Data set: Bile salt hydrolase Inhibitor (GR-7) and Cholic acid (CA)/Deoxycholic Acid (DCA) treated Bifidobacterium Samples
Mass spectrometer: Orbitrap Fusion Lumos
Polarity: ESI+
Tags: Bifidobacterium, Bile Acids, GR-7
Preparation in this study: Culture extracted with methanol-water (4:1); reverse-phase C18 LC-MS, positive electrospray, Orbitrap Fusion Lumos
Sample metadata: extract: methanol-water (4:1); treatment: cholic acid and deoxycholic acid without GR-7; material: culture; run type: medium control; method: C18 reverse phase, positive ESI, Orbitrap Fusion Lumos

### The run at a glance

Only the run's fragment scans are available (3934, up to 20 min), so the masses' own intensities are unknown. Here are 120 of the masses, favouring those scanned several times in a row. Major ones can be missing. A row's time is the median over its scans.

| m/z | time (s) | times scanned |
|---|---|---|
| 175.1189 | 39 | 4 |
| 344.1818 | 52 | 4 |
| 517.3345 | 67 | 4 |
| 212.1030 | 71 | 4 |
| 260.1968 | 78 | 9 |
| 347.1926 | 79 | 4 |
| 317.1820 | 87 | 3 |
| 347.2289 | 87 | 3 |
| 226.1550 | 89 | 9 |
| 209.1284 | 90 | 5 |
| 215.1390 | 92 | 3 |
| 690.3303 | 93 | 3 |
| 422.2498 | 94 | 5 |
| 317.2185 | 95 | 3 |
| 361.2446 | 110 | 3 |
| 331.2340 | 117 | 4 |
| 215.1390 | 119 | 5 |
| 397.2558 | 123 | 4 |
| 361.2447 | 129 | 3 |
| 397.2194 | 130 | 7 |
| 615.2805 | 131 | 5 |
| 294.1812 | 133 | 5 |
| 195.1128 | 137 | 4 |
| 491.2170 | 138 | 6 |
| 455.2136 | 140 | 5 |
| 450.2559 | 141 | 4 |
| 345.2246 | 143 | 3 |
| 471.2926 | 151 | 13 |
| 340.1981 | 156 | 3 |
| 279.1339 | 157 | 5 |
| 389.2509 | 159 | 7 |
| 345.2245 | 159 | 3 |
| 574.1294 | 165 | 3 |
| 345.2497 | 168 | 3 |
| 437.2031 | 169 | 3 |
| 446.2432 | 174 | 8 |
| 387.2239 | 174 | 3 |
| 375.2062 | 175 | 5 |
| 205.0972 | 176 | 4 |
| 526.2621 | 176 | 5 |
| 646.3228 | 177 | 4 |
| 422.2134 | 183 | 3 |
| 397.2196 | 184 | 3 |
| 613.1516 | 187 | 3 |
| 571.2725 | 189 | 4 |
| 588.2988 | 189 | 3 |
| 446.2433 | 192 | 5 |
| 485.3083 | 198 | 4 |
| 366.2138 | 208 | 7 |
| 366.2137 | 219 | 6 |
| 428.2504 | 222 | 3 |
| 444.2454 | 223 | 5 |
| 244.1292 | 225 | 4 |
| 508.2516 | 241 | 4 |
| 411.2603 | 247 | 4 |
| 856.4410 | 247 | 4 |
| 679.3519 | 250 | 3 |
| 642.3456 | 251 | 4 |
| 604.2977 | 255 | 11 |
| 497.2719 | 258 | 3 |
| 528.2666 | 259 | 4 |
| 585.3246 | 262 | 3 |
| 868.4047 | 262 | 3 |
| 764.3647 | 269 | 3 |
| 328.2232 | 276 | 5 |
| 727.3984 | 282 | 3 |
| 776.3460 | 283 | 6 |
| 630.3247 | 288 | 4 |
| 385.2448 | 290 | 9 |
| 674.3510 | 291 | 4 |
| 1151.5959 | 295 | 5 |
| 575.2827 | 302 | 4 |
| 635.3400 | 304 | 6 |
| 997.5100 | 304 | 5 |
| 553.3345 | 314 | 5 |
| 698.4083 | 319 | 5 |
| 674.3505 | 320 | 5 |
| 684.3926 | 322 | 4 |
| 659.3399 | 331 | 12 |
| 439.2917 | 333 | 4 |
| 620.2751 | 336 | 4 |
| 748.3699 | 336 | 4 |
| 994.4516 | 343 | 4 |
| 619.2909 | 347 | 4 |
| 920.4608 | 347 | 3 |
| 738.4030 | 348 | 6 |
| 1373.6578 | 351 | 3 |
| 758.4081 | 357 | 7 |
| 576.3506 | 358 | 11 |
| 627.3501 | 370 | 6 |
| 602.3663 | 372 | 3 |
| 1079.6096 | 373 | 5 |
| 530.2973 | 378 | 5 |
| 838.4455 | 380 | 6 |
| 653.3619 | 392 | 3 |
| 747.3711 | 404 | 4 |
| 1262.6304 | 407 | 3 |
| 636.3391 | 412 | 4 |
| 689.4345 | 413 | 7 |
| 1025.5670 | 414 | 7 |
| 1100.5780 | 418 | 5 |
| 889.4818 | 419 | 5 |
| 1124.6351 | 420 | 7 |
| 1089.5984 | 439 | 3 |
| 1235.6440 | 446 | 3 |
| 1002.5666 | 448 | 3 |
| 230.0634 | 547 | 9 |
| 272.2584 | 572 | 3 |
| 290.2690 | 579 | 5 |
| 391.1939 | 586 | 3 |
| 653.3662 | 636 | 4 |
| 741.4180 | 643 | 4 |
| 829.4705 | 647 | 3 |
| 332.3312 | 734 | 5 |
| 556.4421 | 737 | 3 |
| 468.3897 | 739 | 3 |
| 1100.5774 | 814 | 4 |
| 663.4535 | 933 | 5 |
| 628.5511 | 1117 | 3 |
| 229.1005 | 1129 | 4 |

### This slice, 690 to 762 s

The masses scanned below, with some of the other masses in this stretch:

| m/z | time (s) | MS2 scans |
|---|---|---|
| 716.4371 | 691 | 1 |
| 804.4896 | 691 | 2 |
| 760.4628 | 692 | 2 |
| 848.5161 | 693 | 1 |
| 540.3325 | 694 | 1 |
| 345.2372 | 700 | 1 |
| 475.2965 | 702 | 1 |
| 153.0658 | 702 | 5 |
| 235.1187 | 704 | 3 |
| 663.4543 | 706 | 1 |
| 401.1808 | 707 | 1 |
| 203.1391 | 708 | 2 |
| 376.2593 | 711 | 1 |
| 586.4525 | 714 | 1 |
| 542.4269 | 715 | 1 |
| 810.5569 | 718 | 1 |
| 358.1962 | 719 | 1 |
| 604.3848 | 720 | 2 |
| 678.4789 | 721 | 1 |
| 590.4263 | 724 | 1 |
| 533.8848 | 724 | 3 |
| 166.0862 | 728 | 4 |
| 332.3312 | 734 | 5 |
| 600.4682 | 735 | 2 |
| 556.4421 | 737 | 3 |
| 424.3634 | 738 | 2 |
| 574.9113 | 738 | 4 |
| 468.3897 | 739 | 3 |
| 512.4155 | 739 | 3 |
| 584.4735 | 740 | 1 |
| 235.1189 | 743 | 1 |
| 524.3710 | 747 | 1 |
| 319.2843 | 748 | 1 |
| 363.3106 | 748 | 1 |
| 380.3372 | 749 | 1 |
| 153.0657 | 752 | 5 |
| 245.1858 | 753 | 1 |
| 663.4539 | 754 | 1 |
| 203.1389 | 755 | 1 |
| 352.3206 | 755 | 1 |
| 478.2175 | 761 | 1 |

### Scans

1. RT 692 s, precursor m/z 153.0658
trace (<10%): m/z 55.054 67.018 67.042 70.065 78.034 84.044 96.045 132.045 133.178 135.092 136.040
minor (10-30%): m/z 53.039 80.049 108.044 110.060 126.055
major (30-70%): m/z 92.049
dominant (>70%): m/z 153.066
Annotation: C7H8N2O2, [M+H]+: Cn1ccc(=O)c(C(=N)O)c1 or an isomer (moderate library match). Could also be N1-Methyl-2-pyridone-5-carboxamide (Cn1cc(C(=N)O)ccc1=O). Class: Organoheterocyclic compounds / Pyridines and derivatives.
Peak assignments: 53.039 C4H5+; 67.018 C4H3O+ loss of C3H6N2O; 78.034 C5H4N+ loss of C2H5NO2; 80.049 C5H6N+ loss of C2H3NO2; 84.044 C4H6NO+ loss of C3H3NO; 92.049 C6H6N+ loss of CH3NO2; 108.044 C6H6NO+ loss of CH3NO; 136.040 C7H6NO2+ loss of NH3; 153.066 C7H9N2O2+ precursor

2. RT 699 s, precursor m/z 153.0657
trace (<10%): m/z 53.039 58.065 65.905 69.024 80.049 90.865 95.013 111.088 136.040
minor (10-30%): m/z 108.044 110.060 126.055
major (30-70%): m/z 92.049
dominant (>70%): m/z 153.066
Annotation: C7H8N2O2, [M+H]+: Cn1ccc(=O)c(C(=N)O)c1 or an isomer (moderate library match). Class: Pyridines and derivatives.
Peak assignments: 53.039 C4H5+; 80.049 C5H6N+ loss of C2H3NO2; 92.049 C6H6N+ loss of CH3NO2; 95.013 C5H3O2+ loss of C2H6N2; 108.044 C6H6NO+ loss of CH3NO; 136.040 C7H6NO2+ loss of NH3; 153.066 C7H9N2O2+ precursor

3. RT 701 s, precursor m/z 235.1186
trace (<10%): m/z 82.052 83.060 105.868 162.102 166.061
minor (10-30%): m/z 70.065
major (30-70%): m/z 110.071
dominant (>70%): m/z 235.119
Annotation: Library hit: Cyclo(his-pro); C11H14N4O2; [M+H]+; O=C1NC(Cc2cnc[nH]2)C(=O)N2CCCC12. Compound class: Carboxylic acids and derivatives.
Peak assignments: 70.065 C4H8N+; 83.060 C4H7N2+; 110.071 C5H8N3+; 162.102 C9H12N3+ loss of C2H3NO2; 166.061 C7H8N3O2+ loss of C4H7N; 235.119 C11H15N4O2+ precursor

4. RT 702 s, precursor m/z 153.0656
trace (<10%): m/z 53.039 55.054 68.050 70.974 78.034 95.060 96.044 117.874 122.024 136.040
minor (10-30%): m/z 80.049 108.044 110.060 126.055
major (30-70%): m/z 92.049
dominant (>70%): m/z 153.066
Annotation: Likely N1-Methyl-4-pyridone-3-carboxamide, Cn1ccc(=O)c(C(N)=O)c1 (C7H8N2O2, [M+H]+). (p = 0.75). Likely class: Pyridines and derivatives.
Ranked candidates for C7H8N2O2 [M+H]+: N1-Methyl-4-pyridone-3-carboxamide, Cn1ccc(=O)c(C(N)=O)c1 0.75; N1-Methyl-2-pyridone-5-carboxamide, Cn1cc(C(N)=O)ccc1=O 0.19; other 0.06
Peak assignments: 53.039 C4H5+; 55.054 C4H7+ loss of C3H2N2O2; 68.050 C4H6N+ loss of C3H3NO2; 78.034 C5H4N+ loss of C2H5NO2; 80.049 C5H6N+ loss of C2H3NO2; 92.049 C6H6N+ loss of CH3NO2; 95.060 C5H7N2+ loss of C2H2O2; 96.044 C5H6NO+ loss of C2H3NO; 108.044 C6H6NO+ loss of CH3NO; 110.060 C6H8NO+ loss of HNCO; 122.024 C6H4NO2+ loss of CH5N; 126.055 C6H8NO2+ loss of HCN; 136.040 C7H6NO2+ loss of NH3; 153.066 C7H9N2O2+ precursor

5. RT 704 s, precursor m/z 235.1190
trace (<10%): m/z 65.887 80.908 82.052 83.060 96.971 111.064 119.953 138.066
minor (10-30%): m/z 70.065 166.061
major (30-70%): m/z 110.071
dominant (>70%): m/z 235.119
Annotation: C11H14N4O2, [M+H]+: Cyclo(his-pro) or an isomer (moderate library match). O=C1NC(Cc2cnc[nH]2)C(=O)N2CCCC12. Belongs to Carboxylic acids and derivatives.
Peak assignments: 70.065 C4H8N+; 83.060 C4H7N2+; 110.071 C5H8N3+; 138.066 C6H8N3O+ loss of C5H7NO; 166.061 C7H8N3O2+ loss of C4H7N; 235.119 C11H15N4O2+ precursor

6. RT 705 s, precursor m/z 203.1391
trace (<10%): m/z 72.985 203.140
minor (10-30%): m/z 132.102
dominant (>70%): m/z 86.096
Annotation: Ion C9H19N2O3+, likely [M+H]+ of C9H18N2O3; structure open. (p = 0.78). Likely class: Carboxylic acids and derivatives.
Ranked candidates for C9H18N2O3 [M+H]+: Ala-Leu, CC(C)CC(NC(=O)C(C)N)C(=O)O 0.36; Ala-Ile, CCC(C)C(NC(=O)C(C)N)C(=O)O 0.05; Leu-ala, CC(C)CC(N)C(=O)NC(C)C(=O)O 0.04; other 0.55
Peak assignments: 86.096 C5H12N+; 132.102 C6H14NO2+ loss of C3H5NO; 203.140 C9H19N2O3+ precursor

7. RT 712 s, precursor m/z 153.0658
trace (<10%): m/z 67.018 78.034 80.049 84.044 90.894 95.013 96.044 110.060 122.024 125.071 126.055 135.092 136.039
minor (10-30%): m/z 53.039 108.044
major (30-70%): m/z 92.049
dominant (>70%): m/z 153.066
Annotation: [M+H]+ of C7H8N2O2; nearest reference Cn1ccc(=O)c(C(=N)O)c1, or a close isomer. (Pyridines and derivatives).
Peak assignments: 53.039 C4H5+; 67.018 C4H3O+ loss of C3H6N2O; 78.034 C5H4N+ loss of C2H5NO2; 80.049 C5H6N+ loss of C2H3NO2; 84.044 C4H6NO+ loss of C3H3NO; 92.049 C6H6N+ loss of CH3NO2; 95.013 C5H3O2+ loss of C2H6N2; 108.044 C6H6NO+ loss of CH3NO; 136.039 C7H6NO2+ loss of NH3; 153.066 C7H9N2O2+ precursor

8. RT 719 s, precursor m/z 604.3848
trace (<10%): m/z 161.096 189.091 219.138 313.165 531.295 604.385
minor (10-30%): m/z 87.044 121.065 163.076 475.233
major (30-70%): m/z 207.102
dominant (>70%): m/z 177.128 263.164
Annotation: [M+NH4]+ of C34H50O8: Cc1cc(CCC(=O)OCCOCCOCCOC(=O)CCc2cc(C)c(O)c(C(C)(C)C)c2)cc(C(C)(C)C)c1O, or an isomer much like it. (p = 0.93). Likely class: Benzene and substituted derivatives.
Ranked candidates for C34H50O8 [M+NH4]+: Cc1cc(CCC(=O)OCCOCCOCCOC(=O)CCc2cc(C)c(O)c(C(C)(C)C)c2)cc(C(C)(C)C)c1O 0.45; other 0.55
Peak assignments: 87.044 C4H7O2+; 121.065 C8H9O+; 161.096 C11H13O+; 163.076 C10H11O2+; 177.128 C12H17O+; 207.102 C12H15O3+; 219.138 C14H19O2+; 263.164 C16H23O3+; 475.233 C26H35O8+; 604.385 C34H54NO8+ precursor

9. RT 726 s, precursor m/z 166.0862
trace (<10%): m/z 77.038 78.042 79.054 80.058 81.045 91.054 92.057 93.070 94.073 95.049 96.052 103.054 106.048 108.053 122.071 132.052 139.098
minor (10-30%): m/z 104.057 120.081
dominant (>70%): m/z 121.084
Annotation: The ion is C9H12NO2+. Some main peaks are unassigned, so the spectrum may be mixed.

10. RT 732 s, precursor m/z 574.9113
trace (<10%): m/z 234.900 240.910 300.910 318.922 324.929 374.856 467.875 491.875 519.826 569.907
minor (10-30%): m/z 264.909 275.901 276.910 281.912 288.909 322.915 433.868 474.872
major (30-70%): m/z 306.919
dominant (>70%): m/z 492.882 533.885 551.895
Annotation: Likely inorganic or metal-containing ion. (p = 0.80)

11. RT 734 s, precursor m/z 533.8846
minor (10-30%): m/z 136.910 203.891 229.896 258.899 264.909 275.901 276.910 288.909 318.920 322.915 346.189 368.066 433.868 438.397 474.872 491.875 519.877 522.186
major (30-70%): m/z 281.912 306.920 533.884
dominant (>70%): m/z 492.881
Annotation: Likely inorganic or metal-containing ion. (p = 0.80)

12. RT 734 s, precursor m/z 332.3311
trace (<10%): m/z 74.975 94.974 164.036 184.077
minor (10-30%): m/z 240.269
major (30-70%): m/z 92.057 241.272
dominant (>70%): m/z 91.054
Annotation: [M]+ of C23H42N: Benzyl-dimethyl-tetradecylammonium, CCCCCCCCCCCCCC[N+](C)(C)Cc1ccccc1, or an isomer much like it. (p = 0.94). Likely class: Benzene and substituted derivatives.
Peak assignments: 91.054 C7H7+; 240.269 C16H34N+ loss of C7H8

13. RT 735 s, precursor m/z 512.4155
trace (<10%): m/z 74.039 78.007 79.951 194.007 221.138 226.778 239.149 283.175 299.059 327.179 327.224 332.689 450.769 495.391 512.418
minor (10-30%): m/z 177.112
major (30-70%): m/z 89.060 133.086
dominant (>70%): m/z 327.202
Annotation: Ion C26H58NO8+, likely [M+NH4]+ of C26H54O8; structure open. (p = 0.96). Likely class: Organooxygen compounds.
Ranked candidates for C26H54O8 [M+NH4]+: Dodecylheptaglycol, CCCCCCCCCCCCOCCOCCOCCOCCOCCOCCOCCO 0.18; CCCCCCCCCCC(C)OCCOCCOCCOCCOCCOCCOCCO (in silico) 0.07; CCCCCCCC(CCCC)OCCOCCOCCOCCOCCOCCOCCO 0.06; other 0.69
Peak assignments: 89.060 C4H9O2+; 133.086 C6H13O3+; 177.112 C8H17O4+; 283.175 C12H27O7+; 327.202 C14H31O8+; 512.418 C26H58NO8+ precursor

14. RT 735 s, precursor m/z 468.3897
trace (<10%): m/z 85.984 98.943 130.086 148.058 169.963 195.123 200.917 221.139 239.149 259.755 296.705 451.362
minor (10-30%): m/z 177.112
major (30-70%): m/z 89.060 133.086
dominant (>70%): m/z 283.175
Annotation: Ion C24H54NO7+, likely [M+NH4]+ of C24H50O7; structure open. (p = 0.96). Likely class: Organooxygen compounds.
Ranked candidates for C24H50O7 [M+NH4]+: Hexaethylene glycol monododecyl ether, CCCCCCCCCCCCOCCOCCOCCOCCOCCOCCO 0.45; CCCCCCCCCCC(C)OCCOCCOCCOCCOCCOCCO (in silico) 0.04; CCCCCCCC(CCCC)OCCOCCOCCOCCOCCOCCO 0.03; other 0.48
Peak assignments: 283.175 C12H27O7+

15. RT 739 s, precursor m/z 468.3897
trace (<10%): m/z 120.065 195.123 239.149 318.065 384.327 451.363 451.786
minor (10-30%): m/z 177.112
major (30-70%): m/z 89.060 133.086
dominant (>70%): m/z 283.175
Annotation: Ion C24H54NO7+, likely [M+NH4]+ of C24H50O7; structure open. (p = 0.97). Likely class: Organooxygen compounds.
Ranked candidates for C24H50O7 [M+NH4]+: Hexaethylene glycol monododecyl ether, CCCCCCCCCCCCOCCOCCOCCOCCOCCOCCO 0.45; CCCCCCCCCCC(C)OCCOCCOCCOCCOCCOCCO (in silico) 0.04; CCCCCCCC(CCCC)OCCOCCOCCOCCOCCOCCO 0.03; other 0.48
Peak assignments: 239.149 C10H23O6+; 283.175 C12H27O7+

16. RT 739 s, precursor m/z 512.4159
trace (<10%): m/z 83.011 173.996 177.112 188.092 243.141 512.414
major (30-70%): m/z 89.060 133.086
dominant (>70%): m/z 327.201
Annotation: Ion C26H58NO8+, likely [M+NH4]+ of C26H54O8; structure open. (p = 0.94). Likely class: Organooxygen compounds.
Ranked candidates for C26H54O8 [M+NH4]+: Dodecylheptaglycol, CCCCCCCCCCCCOCCOCCOCCOCCOCCOCCOCCO 0.18; CCCCCCCCCCC(C)OCCOCCOCCOCCOCCOCCOCCO (in silico) 0.07; CCCCCCCC(CCCC)OCCOCCOCCOCCOCCOCCOCCO 0.06; other 0.69
Peak assignments: 89.060 C4H9O2+; 133.086 C6H13O3+; 177.112 C8H17O4+; 188.092 C8H14NO4+; 327.201 C14H31O8+; 512.414 C26H58NO8+ precursor

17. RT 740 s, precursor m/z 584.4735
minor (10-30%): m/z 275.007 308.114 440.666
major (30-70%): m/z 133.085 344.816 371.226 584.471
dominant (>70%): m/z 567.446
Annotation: Ion formula probably C30H66NO9+. (p = 0.63).
Ranked candidates for C30H62O9 [M+NH4]+: CCCCCCCCCCCCCCOCCOCCOCCOCCOCCOCCOCCOCCO 0.46; other 0.54
Peak assignments: 133.085 C6H13O3+; 371.226 C16H35O9+; 567.446 C30H63O9+ loss of NH3; 584.471 C30H66NO9+ precursor

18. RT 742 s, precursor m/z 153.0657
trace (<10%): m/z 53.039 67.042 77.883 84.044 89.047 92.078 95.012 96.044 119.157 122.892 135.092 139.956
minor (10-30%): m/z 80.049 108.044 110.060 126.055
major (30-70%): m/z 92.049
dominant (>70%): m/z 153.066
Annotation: Likely N1-Methyl-4-pyridone-3-carboxamide, Cn1ccc(=O)c(C(N)=O)c1 (C7H8N2O2, [M+H]+). (p = 0.76). Likely class: Pyridines and derivatives.
Ranked candidates for C7H8N2O2 [M+H]+: N1-Methyl-4-pyridone-3-carboxamide, Cn1ccc(=O)c(C(N)=O)c1 0.76; N1-Methyl-2-pyridone-5-carboxamide, Cn1cc(C(N)=O)ccc1=O 0.19; other 0.05
Peak assignments: 53.039 C4H5+; 80.049 C5H6N+ loss of C2H3NO2; 84.044 C4H6NO+ loss of C3H3NO; 92.049 C6H6N+ loss of CH3NO2; 95.012 C5H3O2+ loss of C2H6N2; 96.044 C5H6NO+ loss of C2H3NO; 108.044 C6H6NO+ loss of CH3NO; 110.060 C6H8NO+ loss of HNCO; 126.055 C6H8NO2+ loss of HCN; 153.066 C7H9N2O2+ precursor

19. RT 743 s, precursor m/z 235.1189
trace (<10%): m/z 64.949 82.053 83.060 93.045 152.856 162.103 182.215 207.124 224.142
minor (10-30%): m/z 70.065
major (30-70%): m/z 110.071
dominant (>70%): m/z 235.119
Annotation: Level 2: Cyclo(his-pro) | C11H14N4O2 | [M+H]+ | O=C1C(Cc2cnc[nH]2)NC(=O)C2CCCN12. Belongs to Organic acids and derivatives > Carboxylic acids and derivatives.
Peak assignments: 70.065 C4H8N+; 83.060 C4H7N2+; 93.045 C5H5N2+; 110.071 C5H8N3+; 162.103 C9H12N3+ loss of C2H3NO2; 207.124 C10H15N4O+ loss of CO; 235.119 C11H15N4O2+ precursor

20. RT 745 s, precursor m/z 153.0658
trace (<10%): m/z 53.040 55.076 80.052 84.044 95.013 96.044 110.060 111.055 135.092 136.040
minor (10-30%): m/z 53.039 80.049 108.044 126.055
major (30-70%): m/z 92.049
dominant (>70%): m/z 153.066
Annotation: [M+H]+ of C7H8N2O2; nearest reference Cn1ccc(=O)c(C(=N)O)c1, or a close isomer. Class: Organoheterocyclic compounds > Pyridines and derivatives.
Peak assignments: 53.039 C4H5+; 80.049 C5H6N+ loss of C2H3NO2; 84.044 C4H6NO+ loss of C3H3NO; 92.049 C6H6N+ loss of CH3NO2; 95.013 C5H3O2+ loss of C2H6N2; 108.044 C6H6NO+ loss of CH3NO; 136.040 C7H6NO2+ loss of NH3; 153.066 C7H9N2O2+ precursor

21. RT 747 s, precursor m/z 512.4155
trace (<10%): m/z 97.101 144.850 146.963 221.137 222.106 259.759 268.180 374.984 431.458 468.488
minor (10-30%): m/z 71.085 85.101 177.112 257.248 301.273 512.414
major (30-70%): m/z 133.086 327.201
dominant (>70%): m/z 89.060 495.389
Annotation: Tentatively Dodecylheptaglycol, CCCCCCCCCCCCOCCOCCOCCOCCOCCOCCOCCO or a related isomer (C26H54O8, [M+NH4]+). (p = 0.52). Likely class: Organooxygen compounds.
Ranked candidates for C26H54O8 [M+NH4]+: Dodecylheptaglycol, CCCCCCCCCCCCOCCOCCOCCOCCOCCOCCOCCO 0.41; other 0.59
Peak assignments: 71.085 C5H11+; 85.101 C6H13+; 89.060 C4H9O2+; 97.101 C7H13+; 133.086 C6H13O3+; 177.112 C8H17O4+; 257.248 C16H33O2+; 327.201 C14H31O8+; 495.389 C26H55O8+ loss of NH3; 512.414 C26H58NO8+ precursor

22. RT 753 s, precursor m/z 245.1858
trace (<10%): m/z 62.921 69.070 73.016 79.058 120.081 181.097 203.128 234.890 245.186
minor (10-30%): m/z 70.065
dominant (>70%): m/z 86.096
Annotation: Tentatively H-Leu-Ile-OH, CCC(C)C(NC(=O)C(N)CC(C)C)C(=O)O or a related isomer (C12H24N2O3, [M+H]+). (p = 0.57). Likely class: Carboxylic acids and derivatives.
Peak assignments: 69.070 C5H9+; 70.065 C4H8N+; 86.096 C5H12N+; 120.081 C8H10N+; 245.186 C12H25N2O3+ precursor

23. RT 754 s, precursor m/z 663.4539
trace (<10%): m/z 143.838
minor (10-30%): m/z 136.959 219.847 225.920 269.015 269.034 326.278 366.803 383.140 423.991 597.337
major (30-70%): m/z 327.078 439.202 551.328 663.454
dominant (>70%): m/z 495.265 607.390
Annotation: Tentatively Tris(2,4-di-tert-butylphenyl)phosphate, CC(C)(C)c1ccc(OP(=O)(Oc2ccc(C(C)(C)C)cc2C(C)(C)C)Oc2ccc(C(C)(C)C)cc2C(C)(C)C)c(C(C)(C)C)c1 or a related isomer (C42H63O4P, [M+H]+). (p = 0.70).
Ranked candidates for C42H63O4P [M+H]+: Tris(2,4-di-tert-butylphenyl)phosphate, CC(C)(C)c1ccc(OP(=O)(Oc2ccc(C(C)(C)C)cc2C(C)(C)C)Oc2ccc(C(C)(C)C)cc2C(C)(C)C)c(C(C)(C)C)c1 0.37; tris(3,5-ditert-butylphenyl) phosphate, CC(C)(C)c1cc(OP(=O)(Oc2cc(C(C)(C)C)cc(C(C)(C)C)c2)Oc2cc(C(C)(C)C)cc(C(C)(C)C)c2)cc(C(C)(C)C)c1 0.04; other 0.59
Peak assignments: 327.078 C18H16O4P+; 383.140 C22H24O4P+; 439.202 C26H32O4P+; 495.265 C30H40O4P+; 551.328 C34H48O4P+; 607.390 C38H56O4P+ loss of C4H8; 663.454 C42H64O4P+ precursor

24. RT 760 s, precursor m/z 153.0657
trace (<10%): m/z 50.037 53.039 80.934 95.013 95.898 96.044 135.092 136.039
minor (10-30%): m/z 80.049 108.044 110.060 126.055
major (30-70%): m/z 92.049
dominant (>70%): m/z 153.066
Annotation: Level 3: C7H8N2O2 | [M+H]+ | O=c1ccn(C)cc1C(=N)O or isomer. Class: Organoheterocyclic compounds / Pyridines and derivatives.
Peak assignments: 53.039 C4H5+; 80.049 C5H6N+ loss of C2H3NO2; 92.049 C6H6N+ loss of CH3NO2; 95.013 C5H3O2+ loss of C2H6N2; 108.044 C6H6NO+ loss of CH3NO; 136.039 C7H6NO2+ loss of NH3; 153.066 C7H9N2O2+ precursor

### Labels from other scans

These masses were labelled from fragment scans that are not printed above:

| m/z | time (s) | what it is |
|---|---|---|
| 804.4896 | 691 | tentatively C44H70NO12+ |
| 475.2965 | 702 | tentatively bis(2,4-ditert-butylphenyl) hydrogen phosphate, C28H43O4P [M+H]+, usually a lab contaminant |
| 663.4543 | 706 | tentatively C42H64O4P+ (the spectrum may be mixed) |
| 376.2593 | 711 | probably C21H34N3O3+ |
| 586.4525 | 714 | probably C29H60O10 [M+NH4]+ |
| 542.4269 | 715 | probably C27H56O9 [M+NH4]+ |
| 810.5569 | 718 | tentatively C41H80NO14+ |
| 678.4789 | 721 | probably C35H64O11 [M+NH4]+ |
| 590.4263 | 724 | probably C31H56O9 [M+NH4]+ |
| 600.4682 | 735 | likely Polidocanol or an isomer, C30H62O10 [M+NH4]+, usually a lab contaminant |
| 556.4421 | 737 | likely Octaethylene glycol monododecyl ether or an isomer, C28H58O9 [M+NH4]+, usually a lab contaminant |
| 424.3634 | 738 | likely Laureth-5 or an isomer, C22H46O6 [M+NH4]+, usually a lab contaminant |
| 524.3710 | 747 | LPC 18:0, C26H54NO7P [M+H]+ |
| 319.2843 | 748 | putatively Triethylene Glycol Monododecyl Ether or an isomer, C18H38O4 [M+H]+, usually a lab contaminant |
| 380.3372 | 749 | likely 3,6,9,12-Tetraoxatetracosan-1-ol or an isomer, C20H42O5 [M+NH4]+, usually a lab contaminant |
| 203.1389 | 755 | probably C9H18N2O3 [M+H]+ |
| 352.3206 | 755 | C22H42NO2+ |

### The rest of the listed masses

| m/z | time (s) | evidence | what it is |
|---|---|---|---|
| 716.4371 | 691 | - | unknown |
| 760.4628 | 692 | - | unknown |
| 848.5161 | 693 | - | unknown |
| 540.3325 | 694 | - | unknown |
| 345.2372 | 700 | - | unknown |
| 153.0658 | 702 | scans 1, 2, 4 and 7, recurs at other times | likely N1-Methyl-4-pyridone-3-carboxamide, C7H8N2O2 [M+H]+ (perhaps background, or a peak's tail) |
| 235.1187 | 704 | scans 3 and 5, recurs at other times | putatively Cyclo(his-pro), C11H14N4O2 [M+H]+ (perhaps background, or a peak's tail) |
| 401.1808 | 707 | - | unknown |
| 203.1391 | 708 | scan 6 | probably C9H18N2O3 [M+H]+ |
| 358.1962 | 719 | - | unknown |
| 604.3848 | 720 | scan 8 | Cc1cc(CCC(=O)OCCOCCOCCOC(=O)CCc2cc(C)c(O)c(C(C)(C)C)c2)cc(C(C)(C)C)c1O or an isomer, C34H50O8 [M+NH4]+, usually a lab contaminant |
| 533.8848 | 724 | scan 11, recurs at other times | probably an inorganic or metal-containing ion (perhaps background, or a peak's tail) |
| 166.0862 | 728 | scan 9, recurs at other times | probably C9H12NO2+ (the spectrum may be mixed) (perhaps background, or a peak's tail) |
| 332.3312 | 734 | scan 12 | Benzyl-dimethyl-tetradecylammonium or an isomer, C23H42N [M]+, usually a lab contaminant |
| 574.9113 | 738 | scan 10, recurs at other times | probably an inorganic or metal-containing ion (perhaps background, or a peak's tail) |
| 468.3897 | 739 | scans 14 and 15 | probably C24H50O7 [M+NH4]+, in a PEG-type series, so probably a contaminant |
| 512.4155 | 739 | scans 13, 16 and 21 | tentatively Dodecylheptaglycol or an isomer, C26H54O8 [M+NH4]+, usually a lab contaminant |
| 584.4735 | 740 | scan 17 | tentatively C30H66NO9+ |
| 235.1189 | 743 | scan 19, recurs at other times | putatively Cyclo(his-pro), C11H14N4O2 [M+H]+ (perhaps background, or a peak's tail) |
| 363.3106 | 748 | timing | probably [M+H]+ of the molecule that gives 380.3372 (likely 3,6,9,12-Tetraoxatetracosan-1-ol or an isomer), usually a lab contaminant |
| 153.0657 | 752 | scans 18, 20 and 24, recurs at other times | likely N1-Methyl-4-pyridone-3-carboxamide, C7H8N2O2 [M+H]+ (perhaps background, or a peak's tail) |
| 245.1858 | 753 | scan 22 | tentatively H-Leu-Ile-OH or an isomer, C12H24N2O3 [M+H]+ |
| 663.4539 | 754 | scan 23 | tentatively Tris(2,4-di-tert-butylphenyl)phosphate or an isomer, C42H63O4P [M+H]+, usually a lab contaminant |
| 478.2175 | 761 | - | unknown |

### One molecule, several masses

- At 749 s, 2 masses probably come from one molecule, likely 3,6,9,12-Tetraoxatetracosan-1-ol or an isomer (C20H42O5), usually a lab contaminant: 380.3372 [M+NH4]+ and 363.3106 [M+H]+.